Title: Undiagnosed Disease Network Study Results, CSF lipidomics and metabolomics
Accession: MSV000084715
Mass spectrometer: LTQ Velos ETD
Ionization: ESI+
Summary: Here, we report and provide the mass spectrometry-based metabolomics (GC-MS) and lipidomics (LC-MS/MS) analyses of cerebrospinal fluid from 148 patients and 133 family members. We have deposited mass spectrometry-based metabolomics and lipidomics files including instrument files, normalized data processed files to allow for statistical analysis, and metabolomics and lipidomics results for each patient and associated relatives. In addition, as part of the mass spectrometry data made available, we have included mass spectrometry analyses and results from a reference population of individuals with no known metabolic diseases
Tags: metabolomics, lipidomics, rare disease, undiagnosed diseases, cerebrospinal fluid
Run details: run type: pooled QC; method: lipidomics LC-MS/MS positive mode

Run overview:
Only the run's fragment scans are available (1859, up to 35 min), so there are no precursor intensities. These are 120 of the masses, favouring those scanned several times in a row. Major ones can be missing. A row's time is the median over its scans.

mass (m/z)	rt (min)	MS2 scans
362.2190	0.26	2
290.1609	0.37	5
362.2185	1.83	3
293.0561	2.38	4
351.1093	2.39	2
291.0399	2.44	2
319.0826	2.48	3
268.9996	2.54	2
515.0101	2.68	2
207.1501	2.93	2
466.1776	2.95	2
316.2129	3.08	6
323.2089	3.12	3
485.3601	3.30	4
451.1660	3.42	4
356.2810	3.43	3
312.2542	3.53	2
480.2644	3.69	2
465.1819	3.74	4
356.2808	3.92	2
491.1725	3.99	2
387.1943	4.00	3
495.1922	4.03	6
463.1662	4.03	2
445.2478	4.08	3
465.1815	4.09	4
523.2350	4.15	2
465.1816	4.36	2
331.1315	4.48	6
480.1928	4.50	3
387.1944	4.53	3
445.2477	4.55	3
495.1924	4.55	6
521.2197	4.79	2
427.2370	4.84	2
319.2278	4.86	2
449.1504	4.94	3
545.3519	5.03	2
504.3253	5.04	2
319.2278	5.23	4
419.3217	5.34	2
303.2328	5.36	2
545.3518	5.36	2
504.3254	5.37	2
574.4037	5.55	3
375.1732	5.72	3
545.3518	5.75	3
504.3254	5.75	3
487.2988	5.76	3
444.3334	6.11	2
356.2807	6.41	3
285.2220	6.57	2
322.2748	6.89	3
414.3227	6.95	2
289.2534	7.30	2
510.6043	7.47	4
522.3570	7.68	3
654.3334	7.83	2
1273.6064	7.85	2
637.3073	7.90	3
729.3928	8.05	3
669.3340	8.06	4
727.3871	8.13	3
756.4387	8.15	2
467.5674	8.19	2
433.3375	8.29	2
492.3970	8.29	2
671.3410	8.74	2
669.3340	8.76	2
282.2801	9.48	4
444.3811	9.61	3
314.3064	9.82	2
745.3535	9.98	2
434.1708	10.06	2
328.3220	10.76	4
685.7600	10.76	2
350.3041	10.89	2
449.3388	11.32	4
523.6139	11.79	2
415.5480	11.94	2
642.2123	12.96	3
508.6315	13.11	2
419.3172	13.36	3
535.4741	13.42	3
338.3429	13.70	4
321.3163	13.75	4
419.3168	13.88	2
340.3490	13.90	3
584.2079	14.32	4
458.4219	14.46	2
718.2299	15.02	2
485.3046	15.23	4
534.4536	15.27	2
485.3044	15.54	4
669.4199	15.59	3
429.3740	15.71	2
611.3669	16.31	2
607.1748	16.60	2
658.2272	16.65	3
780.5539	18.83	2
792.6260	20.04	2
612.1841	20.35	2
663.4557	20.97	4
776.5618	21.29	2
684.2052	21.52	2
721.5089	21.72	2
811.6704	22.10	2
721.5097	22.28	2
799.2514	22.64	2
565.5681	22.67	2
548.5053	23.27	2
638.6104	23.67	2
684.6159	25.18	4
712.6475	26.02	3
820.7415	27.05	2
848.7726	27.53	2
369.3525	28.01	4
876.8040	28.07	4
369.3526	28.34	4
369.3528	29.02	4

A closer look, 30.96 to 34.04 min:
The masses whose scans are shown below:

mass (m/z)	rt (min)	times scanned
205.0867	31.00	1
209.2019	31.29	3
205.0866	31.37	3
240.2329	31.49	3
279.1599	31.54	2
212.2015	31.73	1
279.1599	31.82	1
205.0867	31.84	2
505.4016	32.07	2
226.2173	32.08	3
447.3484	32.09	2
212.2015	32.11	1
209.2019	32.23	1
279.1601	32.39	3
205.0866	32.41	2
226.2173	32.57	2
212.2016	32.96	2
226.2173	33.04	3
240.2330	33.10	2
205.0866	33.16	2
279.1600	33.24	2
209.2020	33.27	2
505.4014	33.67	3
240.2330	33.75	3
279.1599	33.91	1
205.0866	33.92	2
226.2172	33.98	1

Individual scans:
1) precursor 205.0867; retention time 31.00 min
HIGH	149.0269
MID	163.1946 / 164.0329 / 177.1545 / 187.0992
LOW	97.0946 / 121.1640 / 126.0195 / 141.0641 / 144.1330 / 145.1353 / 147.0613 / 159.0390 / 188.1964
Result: Ion formula probably C12H13O3+. A better scan would help confirm this. Much of the strong signal is not assigned to this ion.

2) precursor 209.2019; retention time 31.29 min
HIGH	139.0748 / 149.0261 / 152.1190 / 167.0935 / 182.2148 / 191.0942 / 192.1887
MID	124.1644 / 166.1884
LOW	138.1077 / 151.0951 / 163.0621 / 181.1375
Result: Ion formula probably C13H25N2+. A better scan would help confirm this.

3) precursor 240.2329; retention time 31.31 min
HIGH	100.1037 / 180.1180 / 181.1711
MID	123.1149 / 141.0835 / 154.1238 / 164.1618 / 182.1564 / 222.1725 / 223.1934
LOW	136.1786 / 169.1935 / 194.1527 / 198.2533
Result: Ion formula probably C15H30NO+. A better scan would help confirm this.

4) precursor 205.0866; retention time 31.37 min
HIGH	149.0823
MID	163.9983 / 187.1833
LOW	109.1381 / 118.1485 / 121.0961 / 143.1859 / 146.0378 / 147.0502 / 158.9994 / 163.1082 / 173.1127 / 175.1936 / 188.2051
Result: Ion formula probably C12H13O3+. A better scan would help confirm this. Much of the strong signal is not assigned to this ion.

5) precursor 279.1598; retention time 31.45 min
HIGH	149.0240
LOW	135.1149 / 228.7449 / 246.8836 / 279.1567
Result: Tentatively Dibutyl phthalate, CCCCOC(=O)c1ccccc1C(=O)OCCCC or a related isomer (C16H22O4, [M+H]+). Estimated probability 0.52. Likely class: Benzene and substituted derivatives.
Peak formulas, by exact mass: 149.0240 = C8H5O3+ loss of C8H18O
Structure candidates for C16H22O4 [M+H]+, most likely first: Dibutyl phthalate, CCCCOC(=O)c1ccccc1C(=O)OCCCC 0.36; Octyl hydrogen phthalate, CCCCCCCCOC(=O)c1ccccc1C(=O)O 0.07; Diisobutyl phthalate, CC(C)COC(=O)c1ccccc1C(=O)OCC(C)C 0.06; not listed 0.51

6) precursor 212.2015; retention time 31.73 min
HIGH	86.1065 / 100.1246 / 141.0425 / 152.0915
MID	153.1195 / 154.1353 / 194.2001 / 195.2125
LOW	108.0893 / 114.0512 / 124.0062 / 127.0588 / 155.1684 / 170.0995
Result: Ion formula probably C13H26NO+.

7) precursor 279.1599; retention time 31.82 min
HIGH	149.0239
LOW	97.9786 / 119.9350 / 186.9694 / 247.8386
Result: Ion C16H23O4+, likely [M+H]+ of C16H22O4; structure open. Estimated probability 0.78. Likely class: Benzene and substituted derivatives.
Peak formulas, by exact mass: 149.0239 = C8H5O3+ loss of C8H18O
Structure candidates for C16H22O4 [M+H]+, most likely first: Dibutyl phthalate, CCCCOC(=O)c1ccccc1C(=O)OCCCC 0.30; Diisobutyl phthalate, CC(C)COC(=O)c1ccccc1C(=O)OCC(C)C 0.07; Octyl hydrogen phthalate, CCCCCCCCOC(=O)c1ccccc1C(=O)O 0.07; not listed 0.56

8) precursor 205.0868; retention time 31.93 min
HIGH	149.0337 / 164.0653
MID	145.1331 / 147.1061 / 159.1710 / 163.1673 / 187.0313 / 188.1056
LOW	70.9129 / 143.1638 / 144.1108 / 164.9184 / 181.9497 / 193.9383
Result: Ion formula C12H13O3+; adduct and structure open. A better scan would help confirm this. Much of the strong signal is not assigned to this ion.

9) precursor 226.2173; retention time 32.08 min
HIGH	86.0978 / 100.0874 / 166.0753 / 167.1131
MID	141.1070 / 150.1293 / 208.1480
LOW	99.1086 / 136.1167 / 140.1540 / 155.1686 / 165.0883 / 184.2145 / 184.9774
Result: Ion formula probably C14H28NO+. A better scan would help confirm this.

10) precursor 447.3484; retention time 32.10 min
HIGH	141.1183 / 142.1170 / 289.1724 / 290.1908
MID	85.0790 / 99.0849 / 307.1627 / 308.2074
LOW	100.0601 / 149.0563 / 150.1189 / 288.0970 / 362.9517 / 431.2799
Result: Ion formula probably C28H47O4+. A better scan would help confirm this. Much of the strong signal is not assigned to this ion.

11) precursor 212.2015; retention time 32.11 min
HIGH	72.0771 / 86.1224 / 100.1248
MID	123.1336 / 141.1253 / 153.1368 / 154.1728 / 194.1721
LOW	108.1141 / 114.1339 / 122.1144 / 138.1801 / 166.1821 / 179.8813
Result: Ion formula probably C13H26NO+.

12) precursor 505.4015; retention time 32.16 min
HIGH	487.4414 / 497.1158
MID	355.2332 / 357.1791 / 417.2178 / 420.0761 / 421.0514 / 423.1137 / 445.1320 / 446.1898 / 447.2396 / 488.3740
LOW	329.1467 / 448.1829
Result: Ion formula probably C30H53N2O4+. A better scan would help confirm this.

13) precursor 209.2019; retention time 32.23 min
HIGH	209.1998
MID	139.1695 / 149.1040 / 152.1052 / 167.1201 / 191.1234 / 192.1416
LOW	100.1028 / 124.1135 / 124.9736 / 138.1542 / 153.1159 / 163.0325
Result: Ion formula probably C13H25N2+. A better scan would help confirm this.

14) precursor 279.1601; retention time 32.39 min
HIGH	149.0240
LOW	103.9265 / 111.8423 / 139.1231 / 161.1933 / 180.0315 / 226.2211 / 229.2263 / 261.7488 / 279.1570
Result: Ion C16H23O4+, likely [M+H]+ of C16H22O4; structure open. Estimated probability 0.85. Likely class: Benzene and substituted derivatives.
Peak formulas, by exact mass: 149.0240 = C8H5O3+ loss of C8H18O; 279.1570 = precursor
Structure candidates for C16H22O4 [M+H]+, most likely first: Dibutyl phthalate, CCCCOC(=O)c1ccccc1C(=O)OCCCC 0.35; Diisobutyl phthalate, CC(C)COC(=O)c1ccccc1C(=O)OCC(C)C 0.08; Octyl hydrogen phthalate, CCCCCCCCOC(=O)c1ccccc1C(=O)O 0.06; 2-Methyl butyl propyl phthalate, CCCOC(=O)c1ccccc1C(=O)OCC(C)CC 0.03; not listed 0.48

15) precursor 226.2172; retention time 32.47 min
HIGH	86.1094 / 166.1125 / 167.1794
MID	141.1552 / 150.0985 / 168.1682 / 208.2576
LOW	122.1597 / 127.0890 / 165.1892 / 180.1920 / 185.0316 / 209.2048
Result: Ion formula probably C14H28NO+.

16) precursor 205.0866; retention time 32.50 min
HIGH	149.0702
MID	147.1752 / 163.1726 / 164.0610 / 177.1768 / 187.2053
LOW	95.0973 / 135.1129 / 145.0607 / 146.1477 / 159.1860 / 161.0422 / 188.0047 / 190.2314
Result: Ion formula C12H13O3+; adduct and structure open. A better scan would help confirm this. Much of the strong signal is not assigned to this ion.

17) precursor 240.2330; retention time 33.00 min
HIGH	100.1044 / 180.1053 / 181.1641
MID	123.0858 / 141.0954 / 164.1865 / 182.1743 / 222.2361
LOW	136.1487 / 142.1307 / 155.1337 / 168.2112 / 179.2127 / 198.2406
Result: Ion formula probably C15H30NO+. A better scan would help confirm this.

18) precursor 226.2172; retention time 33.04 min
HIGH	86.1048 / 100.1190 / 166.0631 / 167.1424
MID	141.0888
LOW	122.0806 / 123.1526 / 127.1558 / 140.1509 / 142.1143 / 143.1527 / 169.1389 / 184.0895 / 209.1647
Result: Ion formula probably C14H28NO+. A better scan would help confirm this.

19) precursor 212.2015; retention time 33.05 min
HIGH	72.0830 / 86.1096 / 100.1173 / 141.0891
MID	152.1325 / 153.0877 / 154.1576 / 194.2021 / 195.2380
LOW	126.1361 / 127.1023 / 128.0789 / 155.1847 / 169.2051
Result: Ion formula probably C13H26NO+.

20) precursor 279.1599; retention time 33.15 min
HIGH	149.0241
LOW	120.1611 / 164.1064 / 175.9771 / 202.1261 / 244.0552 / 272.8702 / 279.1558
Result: Ion C16H23O4+, likely [M+H]+ of C16H22O4; structure open. Estimated probability 0.90. Likely class: Benzene and substituted derivatives.
Peak formulas, by exact mass: 149.0241 = C8H5O3+ loss of C8H18O

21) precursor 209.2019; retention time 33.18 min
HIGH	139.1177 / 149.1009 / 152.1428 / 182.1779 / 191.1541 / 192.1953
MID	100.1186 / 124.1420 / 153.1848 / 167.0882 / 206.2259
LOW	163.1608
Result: Reads as siloxane background ion. A better scan would help confirm this. Estimated probability 0.93.

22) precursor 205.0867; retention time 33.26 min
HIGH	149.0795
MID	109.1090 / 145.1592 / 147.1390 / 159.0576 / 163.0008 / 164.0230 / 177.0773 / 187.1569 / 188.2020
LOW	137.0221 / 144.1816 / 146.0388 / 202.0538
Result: Ion formula C12H13O3+; adduct and structure open. A better scan would help confirm this. Much of the strong signal is not assigned to this ion.

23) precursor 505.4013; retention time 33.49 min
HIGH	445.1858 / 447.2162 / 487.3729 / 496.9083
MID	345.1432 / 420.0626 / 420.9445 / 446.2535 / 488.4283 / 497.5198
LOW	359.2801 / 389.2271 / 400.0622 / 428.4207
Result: Ion formula probably C30H53N2O4+. A better scan would help confirm this.

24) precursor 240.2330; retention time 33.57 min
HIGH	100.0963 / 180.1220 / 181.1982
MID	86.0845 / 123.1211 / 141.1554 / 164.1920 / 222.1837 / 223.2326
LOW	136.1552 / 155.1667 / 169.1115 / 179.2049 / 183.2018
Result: Ion formula probably C15H30NO+. A better scan would help confirm this.

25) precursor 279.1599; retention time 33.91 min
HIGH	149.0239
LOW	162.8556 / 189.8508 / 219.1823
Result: Ion C16H23O4+, likely [M+H]+ of C16H22O4; structure open. Estimated probability 0.78. Likely class: Benzene and substituted derivatives.
Peak formulas, by exact mass: 149.0239 = C8H5O3+ loss of C8H18O
Structure candidates for C16H22O4 [M+H]+, most likely first: Dibutyl phthalate, CCCCOC(=O)c1ccccc1C(=O)OCCCC 0.30; Diisobutyl phthalate, CC(C)COC(=O)c1ccccc1C(=O)OCC(C)C 0.07; Octyl hydrogen phthalate, CCCCCCCCOC(=O)c1ccccc1C(=O)O 0.07; not listed 0.56

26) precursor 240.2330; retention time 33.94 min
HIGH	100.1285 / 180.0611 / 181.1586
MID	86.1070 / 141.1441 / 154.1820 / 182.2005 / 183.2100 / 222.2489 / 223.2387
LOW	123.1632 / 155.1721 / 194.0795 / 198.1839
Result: Ion formula probably C15H30NO+.

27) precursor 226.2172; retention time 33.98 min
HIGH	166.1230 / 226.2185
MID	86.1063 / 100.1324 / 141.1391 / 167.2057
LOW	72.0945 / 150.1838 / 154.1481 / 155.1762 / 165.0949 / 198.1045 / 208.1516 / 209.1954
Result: No confident formula. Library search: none.

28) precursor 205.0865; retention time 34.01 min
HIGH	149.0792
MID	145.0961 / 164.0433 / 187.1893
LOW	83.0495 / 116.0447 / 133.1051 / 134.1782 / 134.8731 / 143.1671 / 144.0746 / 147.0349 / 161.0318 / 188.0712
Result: Ion formula probably C12H13O3+. A better scan would help confirm this. Much of the strong signal is not assigned to this ion.

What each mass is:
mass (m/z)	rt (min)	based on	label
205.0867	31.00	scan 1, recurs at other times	tentatively C12H13O3+ (the spectrum may be mixed) (perhaps background, or a peak's tail)
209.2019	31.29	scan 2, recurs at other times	tentatively C13H25N2+ (perhaps background, or a peak's tail)
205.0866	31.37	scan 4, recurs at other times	tentatively C12H13O3+ (the spectrum may be mixed) (perhaps background, or a peak's tail)
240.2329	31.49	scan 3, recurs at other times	tentatively C15H30NO+ (perhaps background, or a peak's tail)
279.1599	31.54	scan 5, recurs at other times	tentatively Dibutyl phthalate or an isomer, C16H22O4 [M+H]+, usually a lab contaminant (perhaps background, or a peak's tail)
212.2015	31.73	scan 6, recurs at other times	tentatively C13H26NO+ (perhaps background, or a peak's tail)
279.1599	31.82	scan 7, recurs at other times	probably C16H22O4 [M+H]+ (perhaps background, or a peak's tail)
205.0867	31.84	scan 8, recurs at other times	probably C12H13O3+ (the spectrum may be mixed) (perhaps background, or a peak's tail)
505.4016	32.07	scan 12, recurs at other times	tentatively C30H53N2O4+ (perhaps background, or a peak's tail)
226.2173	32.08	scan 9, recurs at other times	tentatively C14H28NO+ (perhaps background, or a peak's tail)
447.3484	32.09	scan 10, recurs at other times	tentatively C28H47O4+ (the spectrum may be mixed) (perhaps background, or a peak's tail)
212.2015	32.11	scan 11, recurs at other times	tentatively C13H26NO+ (perhaps background, or a peak's tail)
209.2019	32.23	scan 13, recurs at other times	tentatively C13H25N2+ (perhaps background, or a peak's tail)
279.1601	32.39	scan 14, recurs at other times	probably C16H22O4 [M+H]+ (perhaps background, or a peak's tail)
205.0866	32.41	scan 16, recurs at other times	probably C12H13O3+ (the spectrum may be mixed) (perhaps background, or a peak's tail)
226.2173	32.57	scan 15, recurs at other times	tentatively C14H28NO+ (perhaps background, or a peak's tail)
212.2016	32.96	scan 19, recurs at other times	tentatively C13H26NO+ (perhaps background, or a peak's tail)
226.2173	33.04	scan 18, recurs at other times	tentatively C14H28NO+ (perhaps background, or a peak's tail)
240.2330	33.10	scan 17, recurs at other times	tentatively C15H30NO+ (perhaps background, or a peak's tail)
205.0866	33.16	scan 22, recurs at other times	probably C12H13O3+ (the spectrum may be mixed) (perhaps background, or a peak's tail)
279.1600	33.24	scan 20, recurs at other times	probably C16H22O4 [M+H]+ (perhaps background, or a peak's tail)
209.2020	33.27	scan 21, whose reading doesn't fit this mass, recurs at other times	no label (perhaps background, or a peak's tail)
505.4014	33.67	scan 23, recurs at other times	tentatively C30H53N2O4+ (perhaps background, or a peak's tail)
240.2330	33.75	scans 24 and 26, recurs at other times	tentatively C15H30NO+ (perhaps background, or a peak's tail)
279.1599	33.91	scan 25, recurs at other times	probably C16H22O4 [M+H]+ (perhaps background, or a peak's tail)
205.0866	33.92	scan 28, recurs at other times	tentatively C12H13O3+ (the spectrum may be mixed) (perhaps background, or a peak's tail)
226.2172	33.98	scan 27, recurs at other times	no label (perhaps background, or a peak's tail)